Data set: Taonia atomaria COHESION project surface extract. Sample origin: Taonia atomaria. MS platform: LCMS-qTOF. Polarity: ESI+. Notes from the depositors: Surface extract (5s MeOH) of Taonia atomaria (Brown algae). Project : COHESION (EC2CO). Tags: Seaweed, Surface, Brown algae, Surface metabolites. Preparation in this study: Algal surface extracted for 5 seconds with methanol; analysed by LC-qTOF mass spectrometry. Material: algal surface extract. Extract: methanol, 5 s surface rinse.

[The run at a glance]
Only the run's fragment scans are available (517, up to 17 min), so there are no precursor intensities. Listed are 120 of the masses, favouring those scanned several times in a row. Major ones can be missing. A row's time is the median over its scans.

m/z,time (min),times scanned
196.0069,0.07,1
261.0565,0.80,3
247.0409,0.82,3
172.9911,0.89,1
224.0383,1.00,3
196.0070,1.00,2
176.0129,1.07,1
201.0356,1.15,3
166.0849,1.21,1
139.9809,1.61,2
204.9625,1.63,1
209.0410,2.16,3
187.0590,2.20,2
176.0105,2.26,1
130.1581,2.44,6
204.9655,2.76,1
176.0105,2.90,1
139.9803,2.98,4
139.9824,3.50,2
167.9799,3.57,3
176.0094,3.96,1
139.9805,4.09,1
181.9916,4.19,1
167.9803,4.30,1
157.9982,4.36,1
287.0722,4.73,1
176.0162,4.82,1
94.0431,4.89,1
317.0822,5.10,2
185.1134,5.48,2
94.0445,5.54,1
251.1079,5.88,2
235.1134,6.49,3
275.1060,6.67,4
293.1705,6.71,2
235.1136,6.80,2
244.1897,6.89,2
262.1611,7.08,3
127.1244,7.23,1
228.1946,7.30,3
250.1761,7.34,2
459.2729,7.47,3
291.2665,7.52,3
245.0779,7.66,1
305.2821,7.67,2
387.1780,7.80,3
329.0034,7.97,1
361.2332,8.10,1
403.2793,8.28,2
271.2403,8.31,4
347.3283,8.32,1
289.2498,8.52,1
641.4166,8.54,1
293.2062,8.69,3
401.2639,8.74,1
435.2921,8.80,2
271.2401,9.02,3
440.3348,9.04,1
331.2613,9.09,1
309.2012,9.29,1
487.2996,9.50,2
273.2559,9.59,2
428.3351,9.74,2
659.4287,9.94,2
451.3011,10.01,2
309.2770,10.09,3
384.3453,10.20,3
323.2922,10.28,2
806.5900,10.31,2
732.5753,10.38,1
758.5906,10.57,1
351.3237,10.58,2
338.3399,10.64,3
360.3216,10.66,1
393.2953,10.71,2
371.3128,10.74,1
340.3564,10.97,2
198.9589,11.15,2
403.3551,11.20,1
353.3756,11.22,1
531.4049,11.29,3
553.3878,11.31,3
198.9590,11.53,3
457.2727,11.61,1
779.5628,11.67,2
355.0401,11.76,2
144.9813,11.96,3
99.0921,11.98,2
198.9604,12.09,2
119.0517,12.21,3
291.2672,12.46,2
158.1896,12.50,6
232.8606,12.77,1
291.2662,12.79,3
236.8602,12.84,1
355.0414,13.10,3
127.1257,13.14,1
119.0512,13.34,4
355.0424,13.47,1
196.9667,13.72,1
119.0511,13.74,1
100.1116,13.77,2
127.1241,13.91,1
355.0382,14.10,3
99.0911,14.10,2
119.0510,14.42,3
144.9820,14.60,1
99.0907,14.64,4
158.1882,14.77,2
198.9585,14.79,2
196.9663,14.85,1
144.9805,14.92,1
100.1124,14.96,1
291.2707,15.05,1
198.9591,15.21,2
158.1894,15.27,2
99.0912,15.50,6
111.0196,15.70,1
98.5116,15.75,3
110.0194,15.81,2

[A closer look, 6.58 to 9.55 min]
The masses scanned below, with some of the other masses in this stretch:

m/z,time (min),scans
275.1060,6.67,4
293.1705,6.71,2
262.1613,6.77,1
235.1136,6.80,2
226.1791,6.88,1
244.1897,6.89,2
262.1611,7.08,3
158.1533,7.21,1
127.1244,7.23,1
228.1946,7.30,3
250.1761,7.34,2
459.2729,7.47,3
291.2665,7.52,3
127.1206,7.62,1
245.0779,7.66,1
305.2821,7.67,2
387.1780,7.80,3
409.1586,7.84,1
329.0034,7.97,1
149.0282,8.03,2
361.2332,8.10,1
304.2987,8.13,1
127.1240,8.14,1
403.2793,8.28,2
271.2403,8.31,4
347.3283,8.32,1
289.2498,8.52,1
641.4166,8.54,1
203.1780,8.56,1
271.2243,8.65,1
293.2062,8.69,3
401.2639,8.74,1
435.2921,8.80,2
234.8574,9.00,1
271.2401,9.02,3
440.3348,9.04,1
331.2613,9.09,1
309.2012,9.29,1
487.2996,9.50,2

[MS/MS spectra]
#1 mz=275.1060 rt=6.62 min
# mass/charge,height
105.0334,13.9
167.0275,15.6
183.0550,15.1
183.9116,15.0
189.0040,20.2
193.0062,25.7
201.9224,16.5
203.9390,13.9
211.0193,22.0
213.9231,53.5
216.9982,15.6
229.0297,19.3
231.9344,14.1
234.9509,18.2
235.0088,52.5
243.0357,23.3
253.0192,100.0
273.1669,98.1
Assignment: No confident formula. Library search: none.

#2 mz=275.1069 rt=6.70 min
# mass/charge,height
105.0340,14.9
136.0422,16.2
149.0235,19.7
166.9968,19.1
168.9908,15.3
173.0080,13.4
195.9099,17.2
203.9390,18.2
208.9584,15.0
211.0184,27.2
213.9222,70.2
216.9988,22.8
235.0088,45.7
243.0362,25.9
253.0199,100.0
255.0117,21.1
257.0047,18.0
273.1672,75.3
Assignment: No confident formula. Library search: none.

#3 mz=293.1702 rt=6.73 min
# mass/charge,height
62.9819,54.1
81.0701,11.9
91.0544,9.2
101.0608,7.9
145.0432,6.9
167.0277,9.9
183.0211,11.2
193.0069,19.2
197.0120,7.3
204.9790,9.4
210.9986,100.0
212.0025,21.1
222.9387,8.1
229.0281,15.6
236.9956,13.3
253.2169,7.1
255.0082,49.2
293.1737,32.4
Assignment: Fragments with one fitting formula: 91.0544 C7H7+, 81.0701 C6H9+. No confident formula. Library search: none.

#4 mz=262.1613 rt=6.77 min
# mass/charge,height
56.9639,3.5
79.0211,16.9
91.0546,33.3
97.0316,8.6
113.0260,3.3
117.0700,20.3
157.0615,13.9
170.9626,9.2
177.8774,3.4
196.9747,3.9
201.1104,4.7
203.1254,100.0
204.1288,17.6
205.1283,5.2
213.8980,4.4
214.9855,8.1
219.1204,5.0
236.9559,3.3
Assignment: Fragments with one fitting formula: 117.0700 C9H9+, 91.0546 C7H7+. No confident formula. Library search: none.

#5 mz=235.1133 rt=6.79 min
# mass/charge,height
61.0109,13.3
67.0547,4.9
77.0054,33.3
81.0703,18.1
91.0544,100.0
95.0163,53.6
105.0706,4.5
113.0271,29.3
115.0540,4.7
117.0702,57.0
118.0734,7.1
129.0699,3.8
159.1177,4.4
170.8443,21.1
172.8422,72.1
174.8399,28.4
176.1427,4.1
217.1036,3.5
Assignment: Fragments with one fitting formula: 117.0702 C9H9+, 91.0544 C7H7+, 81.0703 C6H9+. No confident formula. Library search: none.

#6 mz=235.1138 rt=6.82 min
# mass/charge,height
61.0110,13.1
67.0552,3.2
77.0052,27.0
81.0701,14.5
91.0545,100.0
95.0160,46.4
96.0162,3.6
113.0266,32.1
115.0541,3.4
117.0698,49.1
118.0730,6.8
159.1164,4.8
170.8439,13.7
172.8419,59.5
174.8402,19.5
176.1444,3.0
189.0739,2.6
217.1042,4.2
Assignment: Best ion formula, uncertain: C14H19OS+. Another ion of the same compound would help confirm this. (p = 0.70).
Fragment ions:
- 61.0110 C2H5S+
- 77.0052 C2H5OS+
- 81.0701 C6H9+
- 91.0545 C7H7+
- 117.0698 C9H9+
- 159.1164 C12H15+ (loss of C2H4OS)
- 217.1042 C14H17S+ (loss of H2O)

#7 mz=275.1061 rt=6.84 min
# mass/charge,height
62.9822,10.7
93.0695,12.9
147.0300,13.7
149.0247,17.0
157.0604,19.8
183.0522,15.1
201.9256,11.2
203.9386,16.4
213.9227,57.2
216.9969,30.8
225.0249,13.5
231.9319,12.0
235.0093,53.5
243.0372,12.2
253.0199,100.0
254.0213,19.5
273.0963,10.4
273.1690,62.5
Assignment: Best ion formula, uncertain: C14H20NaO2S+. Another ion of the same compound would help confirm this. Some main peaks are unassigned, so the spectrum may be mixed.

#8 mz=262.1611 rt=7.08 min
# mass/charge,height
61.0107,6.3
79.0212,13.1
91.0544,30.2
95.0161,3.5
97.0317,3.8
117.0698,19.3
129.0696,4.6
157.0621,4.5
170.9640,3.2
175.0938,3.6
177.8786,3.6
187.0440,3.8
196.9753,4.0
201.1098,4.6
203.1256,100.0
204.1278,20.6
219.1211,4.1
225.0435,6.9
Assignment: Fragments with one fitting formula: 117.0698 C9H9+, 91.0544 C7H7+. No confident formula. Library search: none.

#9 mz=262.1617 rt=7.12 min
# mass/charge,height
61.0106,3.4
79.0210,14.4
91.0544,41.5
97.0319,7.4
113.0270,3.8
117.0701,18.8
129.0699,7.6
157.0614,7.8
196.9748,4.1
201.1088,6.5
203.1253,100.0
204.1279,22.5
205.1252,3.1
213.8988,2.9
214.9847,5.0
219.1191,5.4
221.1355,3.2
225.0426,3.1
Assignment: Fragments with one fitting formula: 129.0699 C10H9+, 117.0701 C9H9+, 91.0544 C7H7+. No confident formula. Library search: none.

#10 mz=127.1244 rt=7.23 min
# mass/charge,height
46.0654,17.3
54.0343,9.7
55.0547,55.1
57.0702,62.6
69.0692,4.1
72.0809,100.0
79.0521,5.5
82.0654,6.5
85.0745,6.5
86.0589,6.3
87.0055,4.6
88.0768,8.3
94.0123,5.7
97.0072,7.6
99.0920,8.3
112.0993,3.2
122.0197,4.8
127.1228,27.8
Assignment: Ion C7H15N2+, likely [M+H]+ of C7H14N2; structure open. (p = 0.89).
Fragment ions:
- 46.0654 C2H8N+ (loss of C5H7N)
- 54.0343 C3H4N+ (loss of C4H11N)
- 55.0547 C4H7+ (loss of C3H8N2)
- 57.0702 C4H9+ (loss of C3H6N2)
- 69.0692 C5H9+ (loss of C2H6N2)
- 72.0809 C4H10N+ (loss of C3H5N)
- 82.0654 C5H8N+ (loss of C2H7N)
- 99.0920 C5H11N2+ (loss of C2H4)
- 127.1228 C7H15N2+ (precursor)

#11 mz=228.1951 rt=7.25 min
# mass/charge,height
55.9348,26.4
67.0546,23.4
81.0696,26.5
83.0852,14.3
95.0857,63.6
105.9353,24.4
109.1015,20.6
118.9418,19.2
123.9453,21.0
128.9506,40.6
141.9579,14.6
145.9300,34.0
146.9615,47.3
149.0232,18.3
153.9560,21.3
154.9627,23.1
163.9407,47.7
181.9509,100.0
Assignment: Ion C13H26NO2+, likely [M+NH4]+ of C13H22O2; structure open. Some main peaks are unassigned, so the spectrum may be mixed.

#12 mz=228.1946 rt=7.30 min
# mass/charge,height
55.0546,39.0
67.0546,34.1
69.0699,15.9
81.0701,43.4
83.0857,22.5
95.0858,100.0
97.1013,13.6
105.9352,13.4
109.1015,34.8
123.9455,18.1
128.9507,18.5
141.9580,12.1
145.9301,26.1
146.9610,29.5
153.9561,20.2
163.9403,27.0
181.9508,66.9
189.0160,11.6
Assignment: Ion C13H26NO2+, likely [M+NH4]+ of C13H22O2; structure open. (p = 0.71).
Ranked candidates for C13H22O2 [M+NH4]+:
- [(5Z,9Z)-undeca-5,9-dienyl] acetate, CC=CCCC=CCCCCOC(C)=O: 0.11
- not listed: 0.89
Fragment ions:
- 55.0546 C4H7+
- 67.0546 C5H7+
- 69.0699 C5H9+
- 81.0701 C6H9+
- 83.0857 C6H11+
- 95.0858 C7H11+
- 97.1013 C7H13+
- 109.1015 C8H13+

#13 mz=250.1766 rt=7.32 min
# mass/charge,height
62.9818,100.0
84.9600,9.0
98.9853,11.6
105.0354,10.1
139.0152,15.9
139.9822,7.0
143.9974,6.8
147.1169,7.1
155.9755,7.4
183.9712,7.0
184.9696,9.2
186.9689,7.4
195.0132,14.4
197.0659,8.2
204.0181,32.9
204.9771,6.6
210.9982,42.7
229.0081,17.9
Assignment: Best ion formula, uncertain: C13H25NNaO2+. Another ion of the same compound would help confirm this. Some main peaks are unassigned, so the spectrum may be mixed.

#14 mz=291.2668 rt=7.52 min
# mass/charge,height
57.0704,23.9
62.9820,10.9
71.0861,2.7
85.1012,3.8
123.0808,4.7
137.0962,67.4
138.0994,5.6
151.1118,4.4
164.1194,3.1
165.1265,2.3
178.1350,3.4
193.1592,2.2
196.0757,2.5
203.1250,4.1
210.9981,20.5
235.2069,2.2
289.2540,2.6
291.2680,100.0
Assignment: Best ion formula, uncertain: C20H35O+. A better scan would help confirm this. (p = 0.75).
Fragment ions:
- 57.0704 C4H9+
- 71.0861 C5H11+
- 85.1012 C6H13+
- 123.0808 C8H11O+
- 137.0962 C9H13O+
- 151.1118 C10H15O+
- 291.2680 C20H35O+ (precursor)

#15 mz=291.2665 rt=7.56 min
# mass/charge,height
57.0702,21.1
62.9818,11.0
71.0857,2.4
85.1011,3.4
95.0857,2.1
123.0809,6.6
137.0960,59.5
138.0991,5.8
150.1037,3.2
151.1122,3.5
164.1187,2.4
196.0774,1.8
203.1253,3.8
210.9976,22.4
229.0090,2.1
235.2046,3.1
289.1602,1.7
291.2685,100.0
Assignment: Best ion formula, uncertain: C20H35O+. A better scan would help confirm this. (p = 0.72).
Fragment ions:
- 57.0702 C4H9+
- 85.1011 C6H13+
- 123.0809 C8H11O+
- 137.0960 C9H13O+
- 151.1122 C10H15O+
- 235.2046 C16H27O+ (loss of C4H8)
- 291.2685 C20H35O+ (precursor)

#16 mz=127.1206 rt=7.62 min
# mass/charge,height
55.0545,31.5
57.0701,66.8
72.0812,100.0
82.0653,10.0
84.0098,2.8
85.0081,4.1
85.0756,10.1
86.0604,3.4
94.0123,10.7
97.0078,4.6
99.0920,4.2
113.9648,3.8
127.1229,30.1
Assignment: Neutral losses: C3H6 to 85.0756. No confident formula. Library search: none.

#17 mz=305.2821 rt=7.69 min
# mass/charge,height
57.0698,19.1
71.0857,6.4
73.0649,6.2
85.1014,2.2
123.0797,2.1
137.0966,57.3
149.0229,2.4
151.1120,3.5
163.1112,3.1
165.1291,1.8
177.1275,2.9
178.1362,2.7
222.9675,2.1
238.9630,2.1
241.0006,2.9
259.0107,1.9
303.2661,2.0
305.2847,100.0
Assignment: Ion C21H37O+, likely [M+H]+ of C21H36O; structure open. (p = 0.76).
Fragment ions:
- 57.0698 C4H9+
- 71.0857 C5H11+
- 73.0649 C4H9O+
- 137.0966 C9H13O+
- 151.1120 C10H15O+
- 163.1112 C11H15O+
- 177.1275 C12H17O+
- 305.2847 C21H37O+ (precursor)

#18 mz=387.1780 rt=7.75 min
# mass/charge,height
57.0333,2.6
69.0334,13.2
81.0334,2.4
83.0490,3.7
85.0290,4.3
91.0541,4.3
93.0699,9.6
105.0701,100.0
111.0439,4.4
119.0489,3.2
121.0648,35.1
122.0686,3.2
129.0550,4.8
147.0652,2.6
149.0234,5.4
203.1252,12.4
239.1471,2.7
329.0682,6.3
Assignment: Ion C22H27O6+, likely [M+H]+ of C22H26O6; structure open. (p = 0.73).
Ranked candidates for C22H26O6 [M+H]+:
- Cc1ccc(C2OC3COC(c4ccc(C)cc4)OC3C(C(O)CO)O2)cc1: 0.34
- Cc1ccccc1C1(C)OC2COC(c3ccccc3)OC2C(C(O)CO)O1: 0.11
- Cc1ccc(C2OCC(C(O)C(O)C3COC(c4ccc(C)cc4)O3)O2)cc1: 0.06
- CC1(c2ccccc2)OC2COC(C)(c3ccccc3)OC2C(C(O)CO)O1: 0.05
- Cc1ccc(C2OCC(C3OC(c4ccc(C)cc4)OC3C(O)CO)O2)cc1: 0.04
- not listed: 0.40
Fragment ions:
- 69.0334 C4H5O+
- 85.0290 C4H5O2+
- 91.0541 C7H7+
- 93.0699 C7H9+
- 105.0701 C8H9+
- 111.0439 C6H7O2+
- 121.0648 C8H9O+
- 129.0550 C6H9O3+
- 149.0234 C8H5O3+

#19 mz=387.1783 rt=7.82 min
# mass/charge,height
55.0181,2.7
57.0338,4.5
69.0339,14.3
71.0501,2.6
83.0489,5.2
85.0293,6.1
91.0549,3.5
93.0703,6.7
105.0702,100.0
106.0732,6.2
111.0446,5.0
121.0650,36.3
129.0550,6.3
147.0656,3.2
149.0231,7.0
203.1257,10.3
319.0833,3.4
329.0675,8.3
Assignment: Ion C22H27O6+, likely [M+H]+ of C22H26O6; structure open. (p = 0.73).
Ranked candidates for C22H26O6 [M+H]+:
- Cc1ccc(C2OC3COC(c4ccc(C)cc4)OC3C(C(O)CO)O2)cc1: 0.34
- Cc1ccccc1C1(C)OC2COC(c3ccccc3)OC2C(C(O)CO)O1: 0.11
- Cc1ccc(C2OCC(C(O)C(O)C3COC(c4ccc(C)cc4)O3)O2)cc1: 0.06
- CC1(c2ccccc2)OC2COC(C)(c3ccccc3)OC2C(C(O)CO)O1: 0.05
- Cc1ccc(C2OCC(C3OC(c4ccc(C)cc4)OC3C(O)CO)O2)cc1: 0.04
- not listed: 0.40
Fragment ions:
- 57.0338 C3H5O+
- 69.0339 C4H5O+
- 83.0489 C5H7O+
- 85.0293 C4H5O2+
- 93.0703 C7H9+
- 105.0702 C8H9+
- 111.0446 C6H7O2+
- 121.0650 C8H9O+
- 129.0550 C6H9O3+
- 149.0231 C8H5O3+

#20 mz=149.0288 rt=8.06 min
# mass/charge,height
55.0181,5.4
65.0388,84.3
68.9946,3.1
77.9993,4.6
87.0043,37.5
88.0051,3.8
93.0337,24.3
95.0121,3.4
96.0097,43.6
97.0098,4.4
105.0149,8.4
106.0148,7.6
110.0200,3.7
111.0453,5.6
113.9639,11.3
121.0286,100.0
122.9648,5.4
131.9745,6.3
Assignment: Fragments with one fitting formula: 55.0181 C3H3O+. No confident formula. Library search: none.

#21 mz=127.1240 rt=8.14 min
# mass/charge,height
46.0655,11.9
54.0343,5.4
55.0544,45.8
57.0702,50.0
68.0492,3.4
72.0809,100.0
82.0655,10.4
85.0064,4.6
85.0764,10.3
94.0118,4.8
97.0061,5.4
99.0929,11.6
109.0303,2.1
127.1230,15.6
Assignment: Ion C7H15N2+, likely [M+H]+ of C7H14N2; structure open. (p = 0.90).
Fragment ions:
- 46.0655 C2H8N+ (loss of C5H7N)
- 54.0343 C3H4N+ (loss of C4H11N)
- 55.0544 C4H7+ (loss of C3H8N2)
- 57.0702 C4H9+ (loss of C3H6N2)
- 72.0809 C4H10N+ (loss of C3H5N)
- 82.0655 C5H8N+ (loss of C2H7N)
- 85.0764 C4H9N2+ (loss of C3H6)
- 127.1230 C7H15N2+ (precursor)

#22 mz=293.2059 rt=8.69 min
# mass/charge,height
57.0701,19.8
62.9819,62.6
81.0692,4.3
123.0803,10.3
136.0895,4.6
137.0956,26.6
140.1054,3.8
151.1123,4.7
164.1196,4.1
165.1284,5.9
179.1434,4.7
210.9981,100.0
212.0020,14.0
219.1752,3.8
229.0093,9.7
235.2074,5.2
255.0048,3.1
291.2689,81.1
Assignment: Best ion formula, uncertain: C16H30NaO3+. Another ion of the same compound would help confirm this. Some main peaks are unassigned, so the spectrum may be mixed.

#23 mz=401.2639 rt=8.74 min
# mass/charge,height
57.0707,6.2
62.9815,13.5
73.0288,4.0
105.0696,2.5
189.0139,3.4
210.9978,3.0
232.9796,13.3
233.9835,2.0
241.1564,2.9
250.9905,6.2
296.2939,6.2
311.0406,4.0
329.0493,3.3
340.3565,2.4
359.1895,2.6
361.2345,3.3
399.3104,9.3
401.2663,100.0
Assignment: Fragments with one fitting formula: 105.0696 C8H9+, 73.0288 C3H5O2+, 57.0707 C4H9+. No confident formula. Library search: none.

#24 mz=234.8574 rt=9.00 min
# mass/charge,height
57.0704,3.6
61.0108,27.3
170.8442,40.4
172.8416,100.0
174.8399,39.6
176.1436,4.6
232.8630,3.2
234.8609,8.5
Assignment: Likely inorganic or metal-containing ion. (p = 0.80)

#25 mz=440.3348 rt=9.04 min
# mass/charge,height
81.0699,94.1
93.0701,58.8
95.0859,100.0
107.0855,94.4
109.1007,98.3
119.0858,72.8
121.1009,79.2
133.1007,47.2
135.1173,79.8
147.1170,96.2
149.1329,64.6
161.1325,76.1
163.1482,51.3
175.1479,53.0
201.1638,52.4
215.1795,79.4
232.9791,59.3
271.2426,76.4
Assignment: Best ion formula, uncertain: C25H46NO5+. A better scan would help confirm this. (p = 0.76).
Fragment ions:
- 81.0699 C6H9+
- 93.0701 C7H9+
- 95.0859 C7H11+
- 107.0855 C8H11+
- 109.1007 C8H13+
- 119.0858 C9H11+
- 121.1009 C9H13+
- 133.1007 C10H13+
- 135.1173 C10H15+
- 147.1170 C11H15+
- 149.1329 C11H17+
- 161.1325 C12H17+
- 163.1482 C12H19+
- 175.1479 C13H19+
- 201.1638 C15H21+
- 215.1795 C16H23+

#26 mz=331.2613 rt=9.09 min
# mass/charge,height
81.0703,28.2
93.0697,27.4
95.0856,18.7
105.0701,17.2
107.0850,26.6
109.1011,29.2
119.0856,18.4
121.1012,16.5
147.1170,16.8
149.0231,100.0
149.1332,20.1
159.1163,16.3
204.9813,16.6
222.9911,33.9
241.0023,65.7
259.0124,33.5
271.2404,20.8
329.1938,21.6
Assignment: The ion is C22H35O2+. A better scan would help confirm this.

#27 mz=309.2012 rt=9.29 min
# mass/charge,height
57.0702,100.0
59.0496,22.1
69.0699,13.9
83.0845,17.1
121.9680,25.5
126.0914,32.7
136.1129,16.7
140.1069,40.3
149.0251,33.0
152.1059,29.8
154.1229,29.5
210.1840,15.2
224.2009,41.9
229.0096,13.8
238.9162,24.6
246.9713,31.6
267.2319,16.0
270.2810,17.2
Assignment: Best ion formula, uncertain: C16H30NaO4+. The call may need more than this one scan.

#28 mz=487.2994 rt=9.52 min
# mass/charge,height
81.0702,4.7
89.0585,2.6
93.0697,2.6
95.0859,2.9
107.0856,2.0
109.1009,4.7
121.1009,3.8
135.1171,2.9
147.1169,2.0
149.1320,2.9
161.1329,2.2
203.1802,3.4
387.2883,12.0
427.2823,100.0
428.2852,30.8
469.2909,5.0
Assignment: Ion C27H44NaO6+, likely [M+Na]+ of C27H44O6; structure open. A better scan would help confirm this. (p = 0.78).
Fragment ions:
- 81.0702 C6H9+
- 109.1009 C8H13+
- 427.2823 C25H40NaO4+ (loss of C2H4O2)
- 469.2909 C27H42NaO5+ (loss of H2O)

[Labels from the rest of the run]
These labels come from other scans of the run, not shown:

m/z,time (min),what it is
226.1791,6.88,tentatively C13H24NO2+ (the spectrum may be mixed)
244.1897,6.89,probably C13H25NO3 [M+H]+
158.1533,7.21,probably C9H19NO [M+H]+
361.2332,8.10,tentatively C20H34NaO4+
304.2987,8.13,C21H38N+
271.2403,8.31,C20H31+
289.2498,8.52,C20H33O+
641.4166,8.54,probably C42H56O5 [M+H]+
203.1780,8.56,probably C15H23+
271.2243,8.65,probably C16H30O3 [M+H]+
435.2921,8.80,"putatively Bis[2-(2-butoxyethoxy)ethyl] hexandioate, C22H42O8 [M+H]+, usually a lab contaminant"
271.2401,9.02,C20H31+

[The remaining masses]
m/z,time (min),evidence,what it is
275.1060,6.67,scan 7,tentatively C14H20NaO2S+ (the spectrum may be mixed)
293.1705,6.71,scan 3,unlabelled
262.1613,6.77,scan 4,unlabelled
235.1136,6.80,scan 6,tentatively C14H19OS+
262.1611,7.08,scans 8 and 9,unlabelled
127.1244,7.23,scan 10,probably C7H14N2 [M+H]+
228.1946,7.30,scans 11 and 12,probably C13H22O2 [M+NH4]+ (the spectrum may be mixed)
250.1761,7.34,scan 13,tentatively C13H25NNaO2+ (the spectrum may be mixed)
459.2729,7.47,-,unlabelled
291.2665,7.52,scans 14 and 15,tentatively C20H35O+
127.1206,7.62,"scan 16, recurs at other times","unlabelled (perhaps background, or a peak's tail)"
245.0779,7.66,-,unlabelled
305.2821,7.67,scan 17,probably C21H36O [M+H]+
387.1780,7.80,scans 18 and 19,probably C22H26O6 [M+H]+
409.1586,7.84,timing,probably [M+Na]+ of the molecule that gives 387.1780 (C22H26O6)
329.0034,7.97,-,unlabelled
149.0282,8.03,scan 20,unlabelled
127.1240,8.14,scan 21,probably C7H14N2 [M+H]+
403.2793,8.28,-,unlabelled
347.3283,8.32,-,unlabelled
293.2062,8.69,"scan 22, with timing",probably [M+Na]+ of the molecule that gives 271.2243 (C16H30O3)
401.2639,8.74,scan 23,unlabelled
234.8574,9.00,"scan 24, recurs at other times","probably an inorganic or metal-containing ion (perhaps background, or a peak's tail)"
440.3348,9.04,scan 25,tentatively C25H46NO5+
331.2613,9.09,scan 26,probably C22H35O2+
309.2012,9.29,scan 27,tentatively C16H30NaO4+
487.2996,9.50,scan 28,probably C27H44O6 [M+Na]+

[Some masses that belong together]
- At 7.80 min, 2 masses probably come from one molecule, C22H26O6: 387.1780 [M+H]+ and 409.1586 [M+Na]+.
- At 8.65 min, 2 masses probably come from one molecule, C16H30O3: 271.2243 [M+H]+ and 293.2062 [M+Na]+.